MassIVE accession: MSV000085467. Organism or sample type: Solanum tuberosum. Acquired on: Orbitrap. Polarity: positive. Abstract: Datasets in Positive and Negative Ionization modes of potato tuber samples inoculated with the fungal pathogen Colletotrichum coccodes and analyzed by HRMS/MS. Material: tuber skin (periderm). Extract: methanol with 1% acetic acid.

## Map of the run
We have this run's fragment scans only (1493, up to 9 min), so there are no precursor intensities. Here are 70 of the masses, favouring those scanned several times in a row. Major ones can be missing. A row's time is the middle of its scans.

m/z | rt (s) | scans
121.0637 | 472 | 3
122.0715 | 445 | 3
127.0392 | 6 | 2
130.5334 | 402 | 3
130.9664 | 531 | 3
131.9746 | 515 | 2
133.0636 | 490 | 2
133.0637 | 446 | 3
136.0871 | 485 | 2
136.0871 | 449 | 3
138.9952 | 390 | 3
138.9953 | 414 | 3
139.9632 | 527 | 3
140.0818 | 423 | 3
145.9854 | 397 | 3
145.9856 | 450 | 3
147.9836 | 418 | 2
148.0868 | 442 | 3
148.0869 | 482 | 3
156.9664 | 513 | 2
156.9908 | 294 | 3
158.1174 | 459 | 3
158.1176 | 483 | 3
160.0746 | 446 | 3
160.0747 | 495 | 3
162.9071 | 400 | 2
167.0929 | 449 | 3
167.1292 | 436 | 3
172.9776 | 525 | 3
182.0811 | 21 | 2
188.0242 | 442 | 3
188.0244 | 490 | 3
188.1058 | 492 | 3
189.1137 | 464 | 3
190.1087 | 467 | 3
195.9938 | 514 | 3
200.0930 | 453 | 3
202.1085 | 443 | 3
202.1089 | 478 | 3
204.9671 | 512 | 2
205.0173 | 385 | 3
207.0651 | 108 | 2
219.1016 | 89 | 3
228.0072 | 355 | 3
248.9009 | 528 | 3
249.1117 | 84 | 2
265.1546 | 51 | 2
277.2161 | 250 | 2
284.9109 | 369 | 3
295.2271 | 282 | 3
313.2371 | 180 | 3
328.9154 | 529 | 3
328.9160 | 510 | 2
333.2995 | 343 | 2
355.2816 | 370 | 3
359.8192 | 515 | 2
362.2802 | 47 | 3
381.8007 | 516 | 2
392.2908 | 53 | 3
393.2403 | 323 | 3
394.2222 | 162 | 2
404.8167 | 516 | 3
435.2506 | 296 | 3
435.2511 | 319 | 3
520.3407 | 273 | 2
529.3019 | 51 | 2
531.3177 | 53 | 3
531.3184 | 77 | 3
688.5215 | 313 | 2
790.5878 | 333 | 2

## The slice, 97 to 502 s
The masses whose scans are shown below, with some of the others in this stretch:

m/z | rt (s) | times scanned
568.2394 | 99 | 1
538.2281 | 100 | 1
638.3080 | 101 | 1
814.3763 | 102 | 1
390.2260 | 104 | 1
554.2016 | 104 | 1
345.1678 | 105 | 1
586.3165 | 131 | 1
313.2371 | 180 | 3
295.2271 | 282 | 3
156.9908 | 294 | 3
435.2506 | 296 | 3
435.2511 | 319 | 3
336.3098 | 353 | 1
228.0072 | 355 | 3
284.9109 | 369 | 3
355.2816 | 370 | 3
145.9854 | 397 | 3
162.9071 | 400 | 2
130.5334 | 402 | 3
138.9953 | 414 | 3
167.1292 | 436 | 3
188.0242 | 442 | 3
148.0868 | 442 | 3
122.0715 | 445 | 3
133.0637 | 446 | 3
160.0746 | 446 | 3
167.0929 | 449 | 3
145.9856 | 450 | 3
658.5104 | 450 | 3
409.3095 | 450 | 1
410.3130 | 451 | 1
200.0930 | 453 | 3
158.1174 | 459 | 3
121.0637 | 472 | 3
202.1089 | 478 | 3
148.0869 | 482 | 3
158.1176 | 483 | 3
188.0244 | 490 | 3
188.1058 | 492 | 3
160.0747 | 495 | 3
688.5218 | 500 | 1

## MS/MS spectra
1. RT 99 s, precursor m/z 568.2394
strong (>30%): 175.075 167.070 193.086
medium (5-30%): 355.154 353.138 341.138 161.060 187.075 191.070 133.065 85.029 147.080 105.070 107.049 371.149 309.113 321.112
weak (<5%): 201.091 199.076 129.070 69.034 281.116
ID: [M+NH4]+ of C27H34O12; a weak lead is COc1cc(C2Oc3c(OC)cc(C=CCO)cc3C2COC2OC(CO)C(O)C(O)C2O)cc(OC)c1O or something close to it. Estimated probability 0.52.
Assigned peaks: 85.029: C4H5O2+; 105.070: C8H9+; 107.049: C7H7O+; 129.070: C10H9+; 133.065: C9H9O+; 147.080: C10H11O+; 161.060: C10H9O2+; 167.070: C9H11O3+; 175.075: C11H11O2+; 187.075: C12H11O2+; 191.070: C11H11O3+; 193.086: C11H13O3+; 199.076: C13H11O2+; 201.091: C13H13O2+; 309.113: C19H17O4+; 341.138: C20H21O5+; 355.154: C21H23O5+; 371.149: C21H23O6+

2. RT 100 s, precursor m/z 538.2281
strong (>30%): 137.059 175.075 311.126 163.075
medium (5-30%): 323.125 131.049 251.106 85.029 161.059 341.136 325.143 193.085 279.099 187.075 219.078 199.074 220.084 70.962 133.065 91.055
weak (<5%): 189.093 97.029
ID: [M+NH4]+ of C26H32O11; a weak lead is COc1cc(C2Oc3c(OC)cc(C=CCO)cc3C2COC2OC(CO)C(O)C(O)C2O)ccc1O or something close to it. Estimated probability 0.52.
Assigned peaks: 85.029: C4H5O2+; 91.055: C7H7+; 97.029: C5H5O2+; 131.049: C9H7O+; 133.065: C9H9O+; 137.059: C8H9O2+; 161.059: C10H9O2+; 163.075: C10H11O2+; 175.075: C11H11O2+; 187.075: C12H11O2+; 325.143: C20H21O4+

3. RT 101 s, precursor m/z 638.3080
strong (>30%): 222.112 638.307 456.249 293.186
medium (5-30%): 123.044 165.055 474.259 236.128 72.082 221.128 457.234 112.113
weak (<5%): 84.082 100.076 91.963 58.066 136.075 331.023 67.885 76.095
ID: Tentatively O=C(CCc1ccc(O)c(O)c1)NCCCCN(CCCNC(=O)CCc1ccc(O)c(O)c1)C(=O)CCc1ccc(O)c(O)c1 (C34H43N3O9, [M+H]+). Estimated probability 0.56.
Chance of each structure for C34H43N3O9 [M+H]+: O=C(CCc1ccc(O)c(O)c1)NCCCCN(CCCNC(=O)CCc1ccc(O)c(O)c1)C(=O)CCc1ccc(O)c(O)c1 0.56; O=C(CCc1ccc(O)c(O)c1)NCCCNCCCCN(C(=O)CCc1ccc(O)c(O)c1)C(=O)CCc1ccc(O)c(O)c1 (in silico) 0.03; something else 0.41
Assigned peaks: 72.082: C4H10N+; 112.113: C7H14N+; 123.044: C7H7O2+; 165.055: C9H9O3+; 221.128: C12H17N2O2+; 222.112: C12H16NO3+; 236.128: C13H18NO3+; 293.186: C16H25N2O3+; 456.249: C25H34N3O5+; 457.234: C25H33N2O6+; 638.307: C34H44N3O9+ precursor

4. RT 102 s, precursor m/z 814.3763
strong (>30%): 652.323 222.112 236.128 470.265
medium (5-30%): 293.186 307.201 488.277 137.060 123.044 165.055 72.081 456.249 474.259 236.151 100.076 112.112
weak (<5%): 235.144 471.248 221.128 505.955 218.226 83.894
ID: Ion C41H56N3O14+, likely [M+H]+ of C41H55N3O14; structure open. Estimated probability 0.89.
Assigned peaks: 72.081: C4H10N+; 100.076: C5H10NO+; 112.112: C7H14N+; 123.044: C7H7O2+; 137.060: C8H9O2+; 165.055: C9H9O3+; 221.128: C12H17N2O2+; 222.112: C12H16NO3+; 235.144: C13H19N2O2+; 236.128: C13H18NO3+; 293.186: C16H25N2O3+; 307.201: C17H27N2O3+; 456.249: C25H34N3O5+; 470.265: C26H36N3O5+; 471.248: C26H35N2O6+; 474.259: C25H36N3O6+; 488.277: C26H38N3O6+; 652.323: C35H46N3O9+

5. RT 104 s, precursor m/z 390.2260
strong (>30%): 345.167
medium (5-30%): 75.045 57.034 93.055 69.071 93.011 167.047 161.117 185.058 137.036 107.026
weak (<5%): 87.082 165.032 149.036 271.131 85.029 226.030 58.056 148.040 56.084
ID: Precursor loses C2H7N to 345.167. Fragments with one fitting formula: 93.055 C3H9O3+, 75.045 C3H7O2+, 69.071 C5H9+. No confident formula. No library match.

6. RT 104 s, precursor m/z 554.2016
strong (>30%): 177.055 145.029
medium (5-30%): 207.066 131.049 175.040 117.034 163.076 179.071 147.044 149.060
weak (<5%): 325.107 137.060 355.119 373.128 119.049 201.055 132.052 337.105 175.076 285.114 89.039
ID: Formula candidates: C29H32NO10+, score 0.69. If C29H32NO10+: assigned ions: 207.066 C11H11O4+, 179.071 C10H11O3+, 177.055 C10H9O3+, 175.040 C10H7O3+, 163.076 C10H11O2+, 149.060 C9H9O2+, 147.044 C9H7O2+, 145.029 C9H5O2+, 131.049 C9H7O+, 117.034 C8H5O+. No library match.

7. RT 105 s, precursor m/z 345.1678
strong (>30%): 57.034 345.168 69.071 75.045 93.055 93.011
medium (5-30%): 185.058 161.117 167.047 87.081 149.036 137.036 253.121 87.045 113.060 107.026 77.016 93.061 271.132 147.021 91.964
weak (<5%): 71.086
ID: Fragments with one fitting formula: 93.055 C3H9O3+, 87.081 C5H11O+, 87.045 C4H7O2+, 75.045 C3H7O2+, 69.071 C5H9+. No confident formula. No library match.

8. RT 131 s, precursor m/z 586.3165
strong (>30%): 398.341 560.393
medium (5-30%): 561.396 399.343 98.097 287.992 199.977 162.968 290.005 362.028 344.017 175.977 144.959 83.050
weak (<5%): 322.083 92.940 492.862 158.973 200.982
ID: Fragments with one fitting formula: 98.097 C6H12N+, 83.050 C5H7O+. No confident formula. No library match.

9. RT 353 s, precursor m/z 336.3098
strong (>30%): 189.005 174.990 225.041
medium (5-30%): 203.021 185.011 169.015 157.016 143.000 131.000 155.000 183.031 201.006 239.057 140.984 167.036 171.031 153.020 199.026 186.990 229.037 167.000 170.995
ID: Ion formula probably C18H42NO4+. A better scan would help confirm this. Some main peaks are unassigned, so the spectrum may be mixed.

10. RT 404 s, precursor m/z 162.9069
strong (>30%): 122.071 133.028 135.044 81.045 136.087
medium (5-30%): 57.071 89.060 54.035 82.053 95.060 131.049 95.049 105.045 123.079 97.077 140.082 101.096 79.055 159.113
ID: No confident formula. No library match.

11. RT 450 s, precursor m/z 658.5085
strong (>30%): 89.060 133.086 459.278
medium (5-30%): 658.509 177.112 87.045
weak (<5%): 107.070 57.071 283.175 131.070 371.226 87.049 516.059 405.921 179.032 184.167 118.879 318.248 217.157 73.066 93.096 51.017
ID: Ion C33H72NO11+, likely [M+NH4]+ of C33H68O11; structure open. Estimated probability 0.77.
Chance of each structure for C33H68O11 [M+NH4]+: C13-Alcohol-10-ethoxylate, CCCCCCCCCCCCCOCCOCCOCCOCCOCCOCCOCCOCCOCCOCCO 0.23; CCCCCCCCCCCC(C)OCCOCCOCCOCCOCCOCCOCCOCCOCCOCCO 0.20; CC(C)CCCCCCCCCCOCCOCCOCCOCCOCCOCCOCCOCCOCCOCCO 0.05; something else 0.52
Assigned peaks: 87.045: C4H7O2+; 89.060: C4H9O2+; 107.070: C4H11O3+; 133.086: C6H13O3+; 177.112: C8H17O4+; 459.278: C20H43O11+; 658.509: C33H72NO11+ precursor

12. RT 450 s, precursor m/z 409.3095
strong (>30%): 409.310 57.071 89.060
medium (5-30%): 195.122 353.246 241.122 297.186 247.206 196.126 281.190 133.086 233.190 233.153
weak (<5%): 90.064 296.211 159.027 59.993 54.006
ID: Tentatively CC(C)(C)C1=CC(=C2C=C(C(C)(C)C)C(=O)C(C(C)(C)C)=C2)C=C(C(C)(C)C)C1=O (C28H40O2, [M+H]+). Estimated probability 0.66. Likely class: Prenol lipids.
Chance of each structure for C28H40O2 [M+H]+: CC(C)(C)C1=CC(=C2C=C(C(C)(C)C)C(=O)C(C(C)(C)C)=C2)C=C(C(C)(C)C)C1=O 0.66; something else 0.34
Assigned peaks: 57.071: C4H9+; 233.153: C15H21O2+; 233.190: C16H25O+; 241.122: C16H17O2+; 247.206: C17H27O+; 281.190: C20H25O+; 297.186: C20H25O2+; 409.310: C28H41O2+ precursor

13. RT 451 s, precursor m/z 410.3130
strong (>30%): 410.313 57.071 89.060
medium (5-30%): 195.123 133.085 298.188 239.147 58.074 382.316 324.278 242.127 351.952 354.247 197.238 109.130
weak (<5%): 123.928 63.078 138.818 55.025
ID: Tentatively CC(C)(C)C1=CC(=C2C=C(C(C)(C)C)C(=O)C(C(C)(C)C)=C2)C=C(C(C)(C)C)C1=O (C28H40O2, [M+H]+). The selected precursor is its M+1 isotope peak. Estimated probability 0.59.

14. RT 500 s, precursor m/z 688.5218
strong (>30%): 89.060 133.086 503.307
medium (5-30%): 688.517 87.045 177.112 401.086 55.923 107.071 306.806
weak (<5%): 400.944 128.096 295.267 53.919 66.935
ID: Ion C34H74NO12+, likely [M+NH4]+ of C34H70O12; structure open. Estimated probability 0.87.
Chance of each structure for C34H70O12 [M+NH4]+: CCCCCCCCCCCCOCCOCCOCCOCCOCCOCCOCCOCCOCCOCCOCCO 0.19; CCCCCCCCCCC(C)OCCOCCOCCOCCOCCOCCOCCOCCOCCOCCOCCO (in silico) 0.04; something else 0.77
Assigned peaks: 87.045: C4H7O2+; 89.060: C4H9O2+; 107.071: C4H11O3+; 133.086: C6H13O3+; 177.112: C8H17O4+; 503.307: C22H47O12+; 688.517: C34H74NO12+ precursor

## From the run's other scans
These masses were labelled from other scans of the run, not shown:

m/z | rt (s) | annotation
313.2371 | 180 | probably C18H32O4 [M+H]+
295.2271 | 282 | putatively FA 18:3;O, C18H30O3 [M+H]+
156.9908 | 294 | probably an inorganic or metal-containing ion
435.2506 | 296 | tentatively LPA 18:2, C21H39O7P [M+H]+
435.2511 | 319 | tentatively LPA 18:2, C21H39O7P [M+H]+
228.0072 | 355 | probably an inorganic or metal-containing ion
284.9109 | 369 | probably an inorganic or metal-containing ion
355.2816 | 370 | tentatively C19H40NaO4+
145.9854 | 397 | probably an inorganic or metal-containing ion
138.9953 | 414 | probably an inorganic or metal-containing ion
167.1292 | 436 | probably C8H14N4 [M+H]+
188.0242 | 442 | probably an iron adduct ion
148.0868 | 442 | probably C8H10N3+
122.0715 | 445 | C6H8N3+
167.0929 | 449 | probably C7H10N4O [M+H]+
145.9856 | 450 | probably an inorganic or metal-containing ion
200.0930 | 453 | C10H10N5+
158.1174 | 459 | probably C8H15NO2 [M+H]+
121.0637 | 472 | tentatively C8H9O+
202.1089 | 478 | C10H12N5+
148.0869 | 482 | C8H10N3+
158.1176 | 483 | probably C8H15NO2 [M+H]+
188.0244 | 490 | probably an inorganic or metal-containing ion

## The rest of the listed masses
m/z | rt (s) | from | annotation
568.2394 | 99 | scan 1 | tentatively COc1cc(C2Oc3c(OC)cc(C=CCO)cc3C2COC2OC(CO)C(O)C(O)C2O)cc(OC)c1O or an isomer, C27H34O12 [M+NH4]+
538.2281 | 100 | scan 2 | tentatively COc1cc(C2Oc3c(OC)cc(C=CCO)cc3C2COC2OC(CO)C(O)C(O)C2O)ccc1O or an isomer, C26H32O11 [M+NH4]+
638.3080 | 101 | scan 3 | tentatively O=C(CCc1ccc(O)c(O)c1)NCCCCN(CCCNC(=O)CCc1ccc(O)c(O)c1)C(=O)CCc1ccc(O)c(O)c1, C34H43N3O9 [M+H]+
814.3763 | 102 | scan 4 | probably C41H55N3O14 [M+H]+
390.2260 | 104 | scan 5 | unknown
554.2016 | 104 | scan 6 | unknown
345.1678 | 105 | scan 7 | unknown
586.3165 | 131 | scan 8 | unknown
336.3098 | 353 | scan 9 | tentatively C18H42NO4+ (the spectrum may be mixed)
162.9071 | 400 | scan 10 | unknown
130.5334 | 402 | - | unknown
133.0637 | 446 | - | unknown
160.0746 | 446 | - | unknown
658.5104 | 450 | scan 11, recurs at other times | probably C33H68O11 [M+NH4]+ (perhaps background, or a peak's tail)
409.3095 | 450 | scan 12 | tentatively CC(C)(C)C1=CC(=C2C=C(C(C)(C)C)C(=O)C(C(C)(C)C)=C2)C=C(C(C)(C)C)C1=O, C28H40O2 [M+H]+, usually a lab contaminant
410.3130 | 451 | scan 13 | perhaps an isotope peak of C28H41O2+
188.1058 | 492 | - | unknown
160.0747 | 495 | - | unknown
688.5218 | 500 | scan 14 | probably C34H70O12 [M+NH4]+